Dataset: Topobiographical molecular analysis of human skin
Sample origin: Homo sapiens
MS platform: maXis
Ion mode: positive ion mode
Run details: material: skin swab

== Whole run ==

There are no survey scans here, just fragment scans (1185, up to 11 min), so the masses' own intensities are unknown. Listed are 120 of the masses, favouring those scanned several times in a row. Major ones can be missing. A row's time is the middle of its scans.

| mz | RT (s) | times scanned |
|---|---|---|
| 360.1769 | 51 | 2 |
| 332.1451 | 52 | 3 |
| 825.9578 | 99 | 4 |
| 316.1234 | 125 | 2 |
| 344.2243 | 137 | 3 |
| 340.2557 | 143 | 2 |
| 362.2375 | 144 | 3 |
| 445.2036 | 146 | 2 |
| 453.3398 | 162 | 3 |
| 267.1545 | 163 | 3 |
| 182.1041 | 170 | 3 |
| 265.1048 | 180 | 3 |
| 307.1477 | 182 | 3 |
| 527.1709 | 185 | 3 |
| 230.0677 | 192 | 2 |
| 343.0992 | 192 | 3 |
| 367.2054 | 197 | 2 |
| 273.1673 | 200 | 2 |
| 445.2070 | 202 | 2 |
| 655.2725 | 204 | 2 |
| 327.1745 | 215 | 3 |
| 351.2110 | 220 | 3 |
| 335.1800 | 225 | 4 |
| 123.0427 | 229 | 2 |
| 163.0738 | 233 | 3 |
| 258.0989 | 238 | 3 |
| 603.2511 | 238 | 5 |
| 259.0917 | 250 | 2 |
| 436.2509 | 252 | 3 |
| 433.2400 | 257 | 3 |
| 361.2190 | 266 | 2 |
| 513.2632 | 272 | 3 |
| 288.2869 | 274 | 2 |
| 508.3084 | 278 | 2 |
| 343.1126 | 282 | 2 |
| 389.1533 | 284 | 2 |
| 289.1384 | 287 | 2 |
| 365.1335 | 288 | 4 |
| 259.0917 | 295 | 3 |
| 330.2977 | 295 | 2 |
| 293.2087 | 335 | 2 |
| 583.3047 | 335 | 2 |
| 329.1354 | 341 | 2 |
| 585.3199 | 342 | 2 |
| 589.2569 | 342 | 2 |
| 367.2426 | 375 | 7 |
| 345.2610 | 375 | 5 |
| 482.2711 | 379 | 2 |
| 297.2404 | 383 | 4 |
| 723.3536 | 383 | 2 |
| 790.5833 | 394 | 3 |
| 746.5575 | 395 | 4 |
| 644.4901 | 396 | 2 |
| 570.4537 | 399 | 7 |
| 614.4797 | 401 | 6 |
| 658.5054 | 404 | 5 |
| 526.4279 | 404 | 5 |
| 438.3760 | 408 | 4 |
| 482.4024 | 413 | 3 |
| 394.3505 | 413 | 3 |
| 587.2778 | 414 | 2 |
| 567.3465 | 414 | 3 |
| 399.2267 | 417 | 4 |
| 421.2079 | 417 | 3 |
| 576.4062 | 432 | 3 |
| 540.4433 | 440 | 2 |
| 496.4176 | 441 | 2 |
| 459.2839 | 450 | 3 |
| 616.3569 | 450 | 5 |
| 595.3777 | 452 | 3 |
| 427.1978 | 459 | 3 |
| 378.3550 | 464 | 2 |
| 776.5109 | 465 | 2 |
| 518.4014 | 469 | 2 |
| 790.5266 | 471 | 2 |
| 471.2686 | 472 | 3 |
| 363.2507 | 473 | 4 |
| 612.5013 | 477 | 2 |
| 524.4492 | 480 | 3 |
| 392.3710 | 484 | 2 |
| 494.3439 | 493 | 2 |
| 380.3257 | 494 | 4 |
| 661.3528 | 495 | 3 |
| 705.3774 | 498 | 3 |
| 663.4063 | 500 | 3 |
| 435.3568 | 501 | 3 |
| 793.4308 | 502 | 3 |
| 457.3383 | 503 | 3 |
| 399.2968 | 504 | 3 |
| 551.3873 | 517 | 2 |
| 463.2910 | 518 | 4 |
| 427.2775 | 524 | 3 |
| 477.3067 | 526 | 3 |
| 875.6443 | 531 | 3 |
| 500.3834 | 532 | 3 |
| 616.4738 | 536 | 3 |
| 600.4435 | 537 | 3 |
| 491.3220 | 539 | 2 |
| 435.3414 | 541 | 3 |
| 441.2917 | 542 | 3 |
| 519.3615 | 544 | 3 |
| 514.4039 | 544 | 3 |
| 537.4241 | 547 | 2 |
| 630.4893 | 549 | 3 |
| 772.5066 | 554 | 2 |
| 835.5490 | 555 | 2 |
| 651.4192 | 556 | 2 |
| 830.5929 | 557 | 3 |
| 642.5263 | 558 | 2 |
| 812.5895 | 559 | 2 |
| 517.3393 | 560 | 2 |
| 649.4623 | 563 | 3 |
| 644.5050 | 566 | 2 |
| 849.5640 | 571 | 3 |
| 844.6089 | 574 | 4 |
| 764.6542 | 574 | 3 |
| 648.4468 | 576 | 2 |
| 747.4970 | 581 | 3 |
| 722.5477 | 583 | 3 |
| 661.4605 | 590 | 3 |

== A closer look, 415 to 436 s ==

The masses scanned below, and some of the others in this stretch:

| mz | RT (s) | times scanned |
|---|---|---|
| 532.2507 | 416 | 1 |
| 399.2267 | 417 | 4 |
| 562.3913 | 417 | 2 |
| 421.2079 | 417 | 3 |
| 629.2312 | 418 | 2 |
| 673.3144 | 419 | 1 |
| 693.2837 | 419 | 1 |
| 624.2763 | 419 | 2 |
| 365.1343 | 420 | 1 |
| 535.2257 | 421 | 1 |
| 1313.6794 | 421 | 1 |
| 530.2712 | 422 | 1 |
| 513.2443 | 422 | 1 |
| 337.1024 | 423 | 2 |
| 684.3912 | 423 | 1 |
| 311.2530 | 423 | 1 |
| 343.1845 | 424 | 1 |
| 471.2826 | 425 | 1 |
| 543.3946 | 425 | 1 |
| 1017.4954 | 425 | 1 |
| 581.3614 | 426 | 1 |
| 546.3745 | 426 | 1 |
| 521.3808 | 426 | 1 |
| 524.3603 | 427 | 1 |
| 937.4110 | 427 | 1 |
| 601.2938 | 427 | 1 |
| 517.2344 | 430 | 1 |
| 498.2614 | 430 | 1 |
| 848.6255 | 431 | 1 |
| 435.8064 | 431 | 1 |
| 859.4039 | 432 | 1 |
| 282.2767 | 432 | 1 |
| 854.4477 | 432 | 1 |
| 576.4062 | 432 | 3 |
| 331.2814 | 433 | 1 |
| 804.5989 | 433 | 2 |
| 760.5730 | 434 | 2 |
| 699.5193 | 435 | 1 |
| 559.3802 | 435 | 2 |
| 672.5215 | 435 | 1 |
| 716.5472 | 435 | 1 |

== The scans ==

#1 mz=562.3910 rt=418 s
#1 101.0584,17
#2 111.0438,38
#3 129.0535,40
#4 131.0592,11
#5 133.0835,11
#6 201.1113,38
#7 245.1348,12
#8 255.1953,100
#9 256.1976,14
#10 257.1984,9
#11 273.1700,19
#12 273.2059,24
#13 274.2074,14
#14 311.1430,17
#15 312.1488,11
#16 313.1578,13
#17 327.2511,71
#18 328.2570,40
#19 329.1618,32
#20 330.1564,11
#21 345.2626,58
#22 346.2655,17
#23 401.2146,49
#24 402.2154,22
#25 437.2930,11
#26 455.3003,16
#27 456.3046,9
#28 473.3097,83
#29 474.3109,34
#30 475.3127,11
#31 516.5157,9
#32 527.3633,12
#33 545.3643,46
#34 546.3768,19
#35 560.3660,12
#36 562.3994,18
Likely formula C29H52O9 ([M+NH4]+, ion C29H56NO9+).
Peaks:
- m/z 101.0584 C5H9O2+
- m/z 111.0438 C6H7O2+
- m/z 129.0535 C6H9O3+
- m/z 133.0835 C6H13O3+
- m/z 201.1113 C10H17O4+
- m/z 245.1348 C12H21O5+
- m/z 255.1953 C15H27O3+
- m/z 273.1700 C14H25O5+
- m/z 273.2059 C15H29O4+
- m/z 327.2511 C19H35O4+
- m/z 345.2626 C19H37O5+
- m/z 473.3097 C25H45O8+
- m/z 545.3643 C29H53O9+

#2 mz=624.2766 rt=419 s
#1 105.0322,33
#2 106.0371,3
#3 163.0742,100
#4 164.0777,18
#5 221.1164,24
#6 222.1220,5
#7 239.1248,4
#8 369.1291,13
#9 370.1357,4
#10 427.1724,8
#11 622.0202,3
Likely formula C34H38O10 ([M+NH4]+, ion C34H42NO10+).
Peaks:
- m/z 105.0322 C7H5O+
- m/z 163.0742 C10H11O2+
- m/z 221.1164 C13H17O3+
- m/z 369.1291 C21H21O6+
- m/z 427.1724 C24H27O7+

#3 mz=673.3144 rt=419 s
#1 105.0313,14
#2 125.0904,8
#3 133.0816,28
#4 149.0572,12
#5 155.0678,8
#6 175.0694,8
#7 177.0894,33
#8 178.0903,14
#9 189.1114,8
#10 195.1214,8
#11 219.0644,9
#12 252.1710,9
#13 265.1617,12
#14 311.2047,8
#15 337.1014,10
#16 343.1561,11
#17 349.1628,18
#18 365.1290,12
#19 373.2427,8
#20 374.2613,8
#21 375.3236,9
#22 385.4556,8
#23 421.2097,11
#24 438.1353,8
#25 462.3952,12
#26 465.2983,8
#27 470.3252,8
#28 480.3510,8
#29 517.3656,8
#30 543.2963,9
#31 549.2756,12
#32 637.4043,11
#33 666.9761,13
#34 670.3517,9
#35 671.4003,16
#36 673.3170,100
Tentative composition C34H50NaO12+. This ion alone may not settle the call.
Peaks:
- m/z 189.1114 C9H17O4+
- m/z 195.1214 C8H19O5+
- m/z 219.0644 C12H11O4+
- m/z 265.1617 C12H25O6+
- m/z 311.2047 C14H31O7+
- m/z 673.3170 C34H50NaO12+ (precursor)

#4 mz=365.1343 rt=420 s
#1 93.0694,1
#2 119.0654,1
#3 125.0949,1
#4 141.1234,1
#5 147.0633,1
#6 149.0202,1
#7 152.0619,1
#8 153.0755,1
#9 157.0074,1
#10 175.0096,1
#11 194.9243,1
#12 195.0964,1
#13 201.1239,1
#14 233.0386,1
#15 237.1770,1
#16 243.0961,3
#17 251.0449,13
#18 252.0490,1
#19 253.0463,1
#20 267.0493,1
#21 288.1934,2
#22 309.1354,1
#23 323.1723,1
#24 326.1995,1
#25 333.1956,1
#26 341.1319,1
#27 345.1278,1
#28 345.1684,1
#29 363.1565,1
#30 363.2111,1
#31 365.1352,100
Tentatively Di(propylene glycol) dibenzoate, CC(COCC(C)OC(=O)c1ccccc1)OC(=O)c1ccccc1 or a related isomer (C20H22O5, [M+Na]+). This ion alone may not settle the call.
Peaks:
- m/z 93.0694 C7H9+
- m/z 147.0633 C6H11O4+
- m/z 149.0202 C6H6NaO3+
- m/z 153.0755 C5H13O5+
- m/z 195.0964 C9H16NaO3+
- m/z 233.0386 C10H10NaO5+
- m/z 243.0961 C13H16NaO3+
- m/z 365.1352 C20H22NaO5+ (precursor)

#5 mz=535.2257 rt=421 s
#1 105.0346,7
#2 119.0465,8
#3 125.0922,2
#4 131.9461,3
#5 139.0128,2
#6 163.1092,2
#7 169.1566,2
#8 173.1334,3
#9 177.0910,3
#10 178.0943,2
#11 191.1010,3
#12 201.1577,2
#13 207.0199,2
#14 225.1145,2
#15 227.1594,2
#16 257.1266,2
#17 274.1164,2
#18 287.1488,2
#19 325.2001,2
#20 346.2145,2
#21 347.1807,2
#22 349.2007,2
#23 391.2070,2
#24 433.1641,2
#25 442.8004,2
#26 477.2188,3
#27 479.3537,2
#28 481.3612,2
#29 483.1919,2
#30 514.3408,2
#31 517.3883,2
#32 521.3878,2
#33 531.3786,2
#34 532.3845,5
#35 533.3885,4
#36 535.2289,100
Likely formula C29H36O8 ([M+Na]+, ion C29H36NaO8+). This ion alone may not settle the call.
Peaks:
- m/z 105.0346 C7H5O+
- m/z 119.0465 C6H8NaO+
- m/z 125.0922 C6H14NaO+
- m/z 169.1566 C11H21O+
- m/z 173.1334 C13H17+
- m/z 177.0910 C11H13O2+
- m/z 191.1010 C10H16NaO2+
- m/z 227.1594 C11H24NaO3+
- m/z 287.1488 C14H23O6+
- m/z 483.1919 C25H32NaO8+
- m/z 535.2289 C29H36NaO8+ (precursor)

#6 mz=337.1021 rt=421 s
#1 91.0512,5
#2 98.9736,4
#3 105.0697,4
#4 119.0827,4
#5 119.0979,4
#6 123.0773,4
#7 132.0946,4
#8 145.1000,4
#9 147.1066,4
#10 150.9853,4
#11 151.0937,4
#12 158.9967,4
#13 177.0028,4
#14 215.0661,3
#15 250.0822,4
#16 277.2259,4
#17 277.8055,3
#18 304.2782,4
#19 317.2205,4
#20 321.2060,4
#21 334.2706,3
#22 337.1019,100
Composition C18H18NaO5+; not identified further. This ion alone may not settle the call.

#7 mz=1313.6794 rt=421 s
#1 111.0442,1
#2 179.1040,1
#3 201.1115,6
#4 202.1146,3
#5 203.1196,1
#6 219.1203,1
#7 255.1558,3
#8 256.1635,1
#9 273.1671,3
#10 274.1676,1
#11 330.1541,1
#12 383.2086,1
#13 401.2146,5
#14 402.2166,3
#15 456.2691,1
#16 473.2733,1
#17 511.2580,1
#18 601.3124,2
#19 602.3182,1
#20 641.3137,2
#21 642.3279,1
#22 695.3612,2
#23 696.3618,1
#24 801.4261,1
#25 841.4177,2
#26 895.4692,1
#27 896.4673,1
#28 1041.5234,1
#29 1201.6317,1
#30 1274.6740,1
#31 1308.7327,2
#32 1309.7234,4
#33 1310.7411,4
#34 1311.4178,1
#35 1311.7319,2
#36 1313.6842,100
Likely formula C64H106O26 ([M+Na]+, ion C64H106NaO26+). This ion alone may not settle the call.
Peaks:
- m/z 111.0442 C6H7O2+
- m/z 201.1115 C10H17O4+
- m/z 219.1203 C10H19O5+
- m/z 383.2086 C20H31O7+
- m/z 1313.6842 C64H106NaO26+ (precursor)

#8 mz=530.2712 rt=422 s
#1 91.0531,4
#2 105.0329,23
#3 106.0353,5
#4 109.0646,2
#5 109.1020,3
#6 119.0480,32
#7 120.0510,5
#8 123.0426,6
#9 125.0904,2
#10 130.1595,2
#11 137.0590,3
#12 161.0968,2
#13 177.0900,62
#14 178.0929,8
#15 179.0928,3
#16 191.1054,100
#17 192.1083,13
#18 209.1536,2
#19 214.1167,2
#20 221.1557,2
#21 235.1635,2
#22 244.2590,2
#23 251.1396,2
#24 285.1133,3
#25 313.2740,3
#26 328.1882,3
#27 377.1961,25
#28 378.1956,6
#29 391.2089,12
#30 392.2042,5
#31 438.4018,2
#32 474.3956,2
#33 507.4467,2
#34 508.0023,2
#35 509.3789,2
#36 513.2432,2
Appears at about the same time as scan 5, and the two masses fit one molecule, C29H36O8, as [M+Na]+ there and [M+NH4]+ here. The ion is then C29H40NO8+.
Peaks:
- m/z 91.0531 C7H7+
- m/z 105.0329 C7H5O+
- m/z 119.0480 C8H7O+
- m/z 123.0426 C7H7O2+
- m/z 177.0900 C11H13O2+
- m/z 191.1054 C12H15O2+
- m/z 377.1961 C21H29O6+
- m/z 391.2089 C22H31O6+
- m/z 392.2042 C21H30NO6+

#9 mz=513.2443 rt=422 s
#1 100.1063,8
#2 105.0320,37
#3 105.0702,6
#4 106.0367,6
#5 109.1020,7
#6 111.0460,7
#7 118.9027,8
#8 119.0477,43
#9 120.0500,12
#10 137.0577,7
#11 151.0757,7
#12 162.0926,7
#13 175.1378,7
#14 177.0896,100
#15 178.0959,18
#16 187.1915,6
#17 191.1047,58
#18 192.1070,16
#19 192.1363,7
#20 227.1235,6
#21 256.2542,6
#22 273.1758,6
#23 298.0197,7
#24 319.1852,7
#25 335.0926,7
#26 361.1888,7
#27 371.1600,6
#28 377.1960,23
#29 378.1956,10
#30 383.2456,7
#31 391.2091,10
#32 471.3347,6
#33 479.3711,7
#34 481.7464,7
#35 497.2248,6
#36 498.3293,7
Comes out with scan 5, and together they fit one molecule, C29H36O8, as [M+Na]+ there and [M+H]+ here. The ion is then C29H37O8+.
Peaks:
- m/z 105.0320 C7H5O+
- m/z 105.0702 C8H9+
- m/z 109.1020 C8H13+
- m/z 119.0477 C8H7O+
- m/z 137.0577 C8H9O2+
- m/z 151.0757 C9H11O2+
- m/z 177.0896 C11H13O2+
- m/z 191.1047 C12H15O2+
- m/z 319.1852 C19H27O4+
- m/z 361.1888 C28H25+
- m/z 377.1960 C21H29O6+
- m/z 391.2091 C22H31O6+

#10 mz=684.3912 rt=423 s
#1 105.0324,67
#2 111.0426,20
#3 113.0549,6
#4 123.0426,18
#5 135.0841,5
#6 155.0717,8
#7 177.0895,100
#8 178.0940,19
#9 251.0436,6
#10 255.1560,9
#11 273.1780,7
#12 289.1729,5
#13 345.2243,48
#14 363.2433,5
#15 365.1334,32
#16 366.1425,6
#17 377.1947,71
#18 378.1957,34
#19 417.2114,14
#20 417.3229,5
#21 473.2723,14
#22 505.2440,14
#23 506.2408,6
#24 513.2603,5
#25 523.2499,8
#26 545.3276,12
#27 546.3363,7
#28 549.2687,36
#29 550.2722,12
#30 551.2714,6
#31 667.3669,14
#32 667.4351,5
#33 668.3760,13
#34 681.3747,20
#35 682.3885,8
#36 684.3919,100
Tentative composition C35H58NO12+.
Peaks:
- m/z 105.0324 C7H5O+
- m/z 111.0426 C6H7O2+
- m/z 123.0426 C7H7O2+
- m/z 177.0895 C11H13O2+
- m/z 255.1560 C14H23O4+
- m/z 345.2243 C18H33O6+
- m/z 377.1947 C21H29O6+
- m/z 417.2114 C20H33O9+
- m/z 473.2723 C24H41O9+
- m/z 523.2499 C27H39O10+
- m/z 545.3276 C28H49O10+
- m/z 546.3363 C31H48NO7+
- m/z 667.3669 C35H55O12+

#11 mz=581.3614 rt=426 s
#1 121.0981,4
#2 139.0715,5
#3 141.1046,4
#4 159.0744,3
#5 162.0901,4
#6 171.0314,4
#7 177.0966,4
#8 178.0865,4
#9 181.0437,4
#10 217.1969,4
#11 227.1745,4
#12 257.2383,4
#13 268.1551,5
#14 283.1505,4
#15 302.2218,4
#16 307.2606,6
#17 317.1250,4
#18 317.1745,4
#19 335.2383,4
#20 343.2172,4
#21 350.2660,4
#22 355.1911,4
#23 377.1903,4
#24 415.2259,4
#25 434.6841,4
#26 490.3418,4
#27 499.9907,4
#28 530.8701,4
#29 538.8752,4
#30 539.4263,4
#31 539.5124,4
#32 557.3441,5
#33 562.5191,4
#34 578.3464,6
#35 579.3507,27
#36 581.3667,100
Tentative composition C30H54NaO9+. This ion alone may not settle the call.

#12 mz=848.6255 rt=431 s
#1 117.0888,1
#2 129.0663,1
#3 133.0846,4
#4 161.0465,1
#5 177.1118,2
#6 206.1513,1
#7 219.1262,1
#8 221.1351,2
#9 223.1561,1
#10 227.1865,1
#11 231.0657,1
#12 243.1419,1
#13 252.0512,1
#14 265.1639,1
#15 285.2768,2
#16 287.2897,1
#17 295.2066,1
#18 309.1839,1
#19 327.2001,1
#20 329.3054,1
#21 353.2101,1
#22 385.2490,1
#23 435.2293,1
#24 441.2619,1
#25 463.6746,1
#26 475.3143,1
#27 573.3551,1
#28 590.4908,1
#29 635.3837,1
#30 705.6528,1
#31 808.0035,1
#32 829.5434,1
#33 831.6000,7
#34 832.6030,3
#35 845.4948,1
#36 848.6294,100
Composition C42H90NO15+; not identified further. Likely class: Organooxygen compounds. This scan alone may not settle the call.
Peaks:
- m/z 117.0888 C6H13O2+
- m/z 133.0846 C6H13O3+
- m/z 177.1118 C8H17O4+
- m/z 206.1513 C13H20NO+
- m/z 221.1351 C10H21O5+
- m/z 231.0657 C13H11O4+
- m/z 252.0512 C11H10NO6+
- m/z 265.1639 C12H25O6+
- m/z 285.2768 C18H37O2+
- m/z 287.2897 C18H39O2+
- m/z 309.1839 C21H25O2+
- m/z 327.2001 C14H31O8+
- m/z 329.3054 C20H41O3+
- m/z 353.2101 C23H29O3+
- m/z 385.2490 C28H33O+
- m/z 635.3837 C28H59O15+
- m/z 831.6000 C42H87O15+
- m/z 848.6294 C42H90NO15+ (precursor)

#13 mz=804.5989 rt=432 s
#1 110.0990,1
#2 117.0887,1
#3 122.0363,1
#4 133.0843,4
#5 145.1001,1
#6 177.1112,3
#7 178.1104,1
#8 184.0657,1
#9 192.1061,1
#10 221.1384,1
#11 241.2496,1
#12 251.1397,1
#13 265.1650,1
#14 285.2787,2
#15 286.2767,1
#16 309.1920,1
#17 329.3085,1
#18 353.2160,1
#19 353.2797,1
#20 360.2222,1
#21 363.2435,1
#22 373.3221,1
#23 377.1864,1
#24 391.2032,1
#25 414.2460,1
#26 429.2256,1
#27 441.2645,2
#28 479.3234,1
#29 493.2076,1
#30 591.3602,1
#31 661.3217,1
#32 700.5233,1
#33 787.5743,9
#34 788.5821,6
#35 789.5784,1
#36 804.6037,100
Likely formula C40H82O14 ([M+NH4]+, ion C40H86NO14+).
Peaks:
- m/z 117.0887 C6H13O2+
- m/z 133.0843 C6H13O3+
- m/z 145.1001 C11H13+
- m/z 177.1112 C8H17O4+
- m/z 221.1384 C10H21O5+
- m/z 241.2496 C16H33O+
- m/z 251.1397 C18H19O+
- m/z 265.1650 C12H25O6+
- m/z 285.2787 C18H37O2+
- m/z 353.2160 C16H33O8+
- m/z 353.2797 C25H37O+
- m/z 414.2460 C21H36NO7+
- m/z 591.3602 C26H55O14+
- m/z 700.5233 C35H74NO12+
- m/z 787.5743 C40H83O14+
- m/z 804.6037 C40H86NO14+ (precursor)
Candidates for C40H82O14 [M+NH4]+, with the chance of each:
- 0.41 CCCCCCCCCCCCCCOCCOCCOCCOCCOCCOCCOCCOCCOCCOCCOCCOCCOCCO
- 0.59 not listed

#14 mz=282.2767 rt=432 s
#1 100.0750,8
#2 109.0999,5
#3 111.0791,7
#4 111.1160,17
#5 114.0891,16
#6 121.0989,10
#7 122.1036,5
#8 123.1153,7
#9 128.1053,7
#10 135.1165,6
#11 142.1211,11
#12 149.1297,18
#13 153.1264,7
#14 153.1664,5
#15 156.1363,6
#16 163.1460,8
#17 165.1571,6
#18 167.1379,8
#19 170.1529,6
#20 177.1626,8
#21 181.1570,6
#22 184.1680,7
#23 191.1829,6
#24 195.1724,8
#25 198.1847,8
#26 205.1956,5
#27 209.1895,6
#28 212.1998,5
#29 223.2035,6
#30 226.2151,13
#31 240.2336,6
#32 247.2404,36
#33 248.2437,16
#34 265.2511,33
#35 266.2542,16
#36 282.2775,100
Tentatively the lipid FA 18:1 amide (C18H35NO, [M+H]+).
Peaks:
- m/z 100.0750 C5H10NO+
- m/z 109.0999 C8H13+
- m/z 111.0791 C7H11O+
- m/z 111.1160 C8H15+
- m/z 114.0891 C6H12NO+
- m/z 121.0989 C9H13+
- m/z 123.1153 C9H15+
- m/z 128.1053 C7H14NO+
- m/z 135.1165 C10H15+
- m/z 142.1211 C8H16NO+
- m/z 153.1264 C10H17O+
- m/z 156.1363 C9H18NO+
- m/z 170.1529 C10H20NO+
- m/z 181.1570 C12H21O+
- m/z 184.1680 C11H22NO+
- m/z 195.1724 C13H23O+
- m/z 198.1847 C12H24NO+
- m/z 205.1956 C15H25+
- m/z 209.1895 C14H25O+
- m/z 212.1998 C13H26NO+
- m/z 223.2035 C15H27O+
- m/z 226.2151 C14H28NO+
- m/z 240.2336 C15H30NO+
- m/z 247.2404 C18H31+
- m/z 265.2511 C18H33O+
- m/z 282.2775 C18H36NO+ (precursor)

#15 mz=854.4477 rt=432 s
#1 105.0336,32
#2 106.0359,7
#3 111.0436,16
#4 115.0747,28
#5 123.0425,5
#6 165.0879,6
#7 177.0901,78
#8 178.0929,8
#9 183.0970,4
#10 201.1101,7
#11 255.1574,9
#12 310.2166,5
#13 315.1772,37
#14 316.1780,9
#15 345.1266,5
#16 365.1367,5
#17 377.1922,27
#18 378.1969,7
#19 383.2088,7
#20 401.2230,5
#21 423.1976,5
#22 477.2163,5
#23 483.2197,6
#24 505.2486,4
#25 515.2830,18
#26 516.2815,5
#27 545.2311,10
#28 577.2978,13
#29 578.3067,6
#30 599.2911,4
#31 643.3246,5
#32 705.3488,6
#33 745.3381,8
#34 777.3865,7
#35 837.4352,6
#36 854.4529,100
Tentative composition C43H68NO16+.
Peaks:
- m/z 105.0336 C7H5O+
- m/z 111.0436 C6H7O2+
- m/z 115.0747 C6H11O2+
- m/z 123.0425 C7H7O2+
- m/z 177.0901 C11H13O2+
- m/z 201.1101 C10H17O4+
- m/z 255.1574 C14H23O4+
- m/z 310.2166 C21H28NO+
- m/z 315.1772 C16H27O6+
- m/z 345.1266 C26H17O+
- m/z 365.1367 C22H21O5+
- m/z 401.2230 C31H29+
- m/z 477.2163 C18H37O14+
- m/z 483.2197 C24H35O10+
- m/z 505.2486 C20H41O14+
- m/z 515.2830 C26H43O10+
- m/z 516.2815 C25H42NO10+
- m/z 545.2311 C29H37O10+
- m/z 599.2911 C26H47O15+
- m/z 643.3246 C32H51O13+
- m/z 705.3488 C37H53O13+
- m/z 854.4529 C43H68NO16+ (precursor)

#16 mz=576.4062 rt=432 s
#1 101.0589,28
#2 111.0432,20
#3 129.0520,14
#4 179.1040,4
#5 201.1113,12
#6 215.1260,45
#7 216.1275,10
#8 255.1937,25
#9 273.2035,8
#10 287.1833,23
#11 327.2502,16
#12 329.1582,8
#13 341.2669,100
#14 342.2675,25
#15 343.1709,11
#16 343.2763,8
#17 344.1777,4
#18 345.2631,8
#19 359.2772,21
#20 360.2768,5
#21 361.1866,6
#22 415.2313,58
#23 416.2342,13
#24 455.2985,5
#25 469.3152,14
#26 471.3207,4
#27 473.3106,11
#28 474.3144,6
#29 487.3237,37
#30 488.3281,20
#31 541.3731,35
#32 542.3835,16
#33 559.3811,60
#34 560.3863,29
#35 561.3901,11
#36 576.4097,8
Likely formula C30H54O9 ([M+NH4]+, ion C30H58NO9+).
Peaks:
- m/z 101.0589 C5H9O2+
- m/z 111.0432 C6H7O2+
- m/z 129.0520 C6H9O3+
- m/z 201.1113 C10H17O4+
- m/z 215.1260 C11H19O4+
- m/z 255.1937 C15H27O3+
- m/z 273.2035 C15H29O4+
- m/z 287.1833 C15H27O5+
- m/z 327.2502 C19H35O4+
- m/z 341.2669 C20H37O4+
- m/z 345.2631 C19H37O5+
- m/z 359.2772 C20H39O5+
- m/z 361.1866 C17H29O8+
- m/z 473.3106 C25H45O8+
- m/z 487.3237 C26H47O8+
- m/z 541.3731 C30H53O8+
- m/z 559.3811 C30H55O9+
- m/z 576.4097 C30H58NO9+ (precursor)

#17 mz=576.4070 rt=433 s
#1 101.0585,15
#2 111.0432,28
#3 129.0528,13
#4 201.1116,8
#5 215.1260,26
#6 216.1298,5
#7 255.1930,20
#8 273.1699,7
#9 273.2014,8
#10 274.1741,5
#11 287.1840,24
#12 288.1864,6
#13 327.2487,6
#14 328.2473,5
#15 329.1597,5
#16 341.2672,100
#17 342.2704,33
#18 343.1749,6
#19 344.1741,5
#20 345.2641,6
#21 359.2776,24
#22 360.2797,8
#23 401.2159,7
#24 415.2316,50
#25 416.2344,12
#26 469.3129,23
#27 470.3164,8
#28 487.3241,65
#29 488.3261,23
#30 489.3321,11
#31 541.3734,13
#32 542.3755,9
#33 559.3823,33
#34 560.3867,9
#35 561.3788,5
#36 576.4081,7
Likely formula C30H54O9 ([M+NH4]+, ion C30H58NO9+). Likely class: Fatty Acyls.
Peaks:
- m/z 101.0585 C5H9O2+
- m/z 111.0432 C6H7O2+
- m/z 129.0528 C6H9O3+
- m/z 201.1116 C10H17O4+
- m/z 215.1260 C11H19O4+
- m/z 255.1930 C15H27O3+
- m/z 273.1699 C14H25O5+
- m/z 273.2014 C15H29O4+
- m/z 287.1840 C15H27O5+
- m/z 327.2487 C19H35O4+
- m/z 328.2473 C18H34NO4+
- m/z 341.2672 C20H37O4+
- m/z 345.2641 C19H37O5+
- m/z 359.2776 C20H39O5+
- m/z 487.3241 C26H47O8+
- m/z 541.3734 C30H53O8+
- m/z 559.3823 C30H55O9+
- m/z 576.4081 C30H58NO9+ (precursor)

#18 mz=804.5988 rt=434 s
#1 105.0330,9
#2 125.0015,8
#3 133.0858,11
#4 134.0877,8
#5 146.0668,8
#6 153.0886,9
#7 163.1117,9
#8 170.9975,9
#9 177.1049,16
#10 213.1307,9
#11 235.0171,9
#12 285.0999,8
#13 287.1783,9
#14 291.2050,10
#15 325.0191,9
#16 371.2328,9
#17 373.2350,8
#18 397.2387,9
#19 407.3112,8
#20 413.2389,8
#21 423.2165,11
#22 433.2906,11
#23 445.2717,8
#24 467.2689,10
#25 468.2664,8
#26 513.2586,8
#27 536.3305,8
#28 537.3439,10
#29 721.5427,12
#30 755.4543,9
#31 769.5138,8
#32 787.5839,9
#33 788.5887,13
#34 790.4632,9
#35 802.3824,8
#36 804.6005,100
Composition C40H86NO14+; not identified further. This scan alone may not settle the call.

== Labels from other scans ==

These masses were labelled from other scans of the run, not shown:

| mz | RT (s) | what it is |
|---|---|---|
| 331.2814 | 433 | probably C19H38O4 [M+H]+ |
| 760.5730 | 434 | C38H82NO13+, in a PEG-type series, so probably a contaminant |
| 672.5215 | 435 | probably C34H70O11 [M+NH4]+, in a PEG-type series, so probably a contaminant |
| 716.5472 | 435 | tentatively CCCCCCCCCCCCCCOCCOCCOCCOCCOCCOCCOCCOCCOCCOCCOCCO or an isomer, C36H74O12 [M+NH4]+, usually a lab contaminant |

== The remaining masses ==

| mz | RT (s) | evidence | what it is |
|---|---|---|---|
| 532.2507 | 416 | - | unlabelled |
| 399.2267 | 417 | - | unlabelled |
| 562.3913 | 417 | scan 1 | probably C29H52O9 [M+NH4]+ |
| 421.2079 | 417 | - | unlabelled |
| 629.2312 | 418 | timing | probably [M+Na]+ of the molecule that gives 624.2763 (C34H38O10) |
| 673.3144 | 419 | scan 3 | tentatively C34H50NaO12+ |
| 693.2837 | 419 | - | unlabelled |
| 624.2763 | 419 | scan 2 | probably C34H38O10 [M+NH4]+ |
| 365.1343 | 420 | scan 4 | tentatively Di(propylene glycol) dibenzoate or an isomer, C20H22O5 [M+Na]+, usually a lab contaminant |
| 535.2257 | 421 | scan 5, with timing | probably [M+Na]+ of the molecule that gives 530.2712 (C29H36O8) |
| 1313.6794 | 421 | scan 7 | probably C64H106O26 [M+Na]+ |
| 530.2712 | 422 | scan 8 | probably C29H36O8 [M+NH4]+ |
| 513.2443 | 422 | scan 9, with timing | probably [M+H]+ of the molecule that gives 530.2712 (C29H36O8) |
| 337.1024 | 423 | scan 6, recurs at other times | probably C18H18NaO5+ (perhaps background, or a peak's tail) |
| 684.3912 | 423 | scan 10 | tentatively C35H58NO12+ |
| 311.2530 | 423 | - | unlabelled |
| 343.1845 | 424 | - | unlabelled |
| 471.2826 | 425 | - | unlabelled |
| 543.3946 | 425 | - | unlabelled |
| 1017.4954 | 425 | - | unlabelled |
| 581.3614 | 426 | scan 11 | tentatively C30H54NaO9+ |
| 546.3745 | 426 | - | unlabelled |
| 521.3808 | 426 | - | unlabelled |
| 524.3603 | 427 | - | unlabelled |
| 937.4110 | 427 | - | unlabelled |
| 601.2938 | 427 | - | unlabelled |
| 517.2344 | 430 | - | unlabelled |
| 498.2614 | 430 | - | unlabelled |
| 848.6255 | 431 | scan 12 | probably C42H90NO15+, in a PEG-type series, so probably a contaminant |
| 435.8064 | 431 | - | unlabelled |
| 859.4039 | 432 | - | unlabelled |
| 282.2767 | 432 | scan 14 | tentatively FA 18:1 amide, C18H35NO [M+H]+, usually a lab contaminant |
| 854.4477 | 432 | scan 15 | tentatively C43H68NO16+ |
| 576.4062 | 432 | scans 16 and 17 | probably C30H54O9 [M+NH4]+ |
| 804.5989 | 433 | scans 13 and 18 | probably C40H82O14 [M+NH4]+, in a PEG-type series, so probably a contaminant |
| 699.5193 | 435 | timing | probably [M+H]+ of the molecule that gives 716.5472 (C36H74O12), usually a lab contaminant |
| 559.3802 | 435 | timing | probably [M+H]+ of the molecule that gives 576.4062 (C30H54O9) |

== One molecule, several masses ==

- At 419 s, 2 masses probably come from one molecule, C34H38O10: 624.2763 [M+NH4]+ and 629.2312 [M+Na]+.
- At 422 s, 3 masses probably come from one molecule, C29H36O8: 530.2712 [M+NH4]+, 513.2443 [M+H]+ and 535.2257 [M+Na]+.
- At 432 s, 2 masses probably come from one molecule, C30H54O9: 576.4062 [M+NH4]+ and 559.3802 [M+H]+.
- At 435 s, 2 masses probably come from one molecule, tentatively CCCCCCCCCCCCCCOCCOCCOCCOCCOCCOCCOCCOCCOCCOCCOCCO or an isomer (C36H74O12), usually a lab contaminant: 716.5472 [M+NH4]+ and 699.5193 [M+H]+.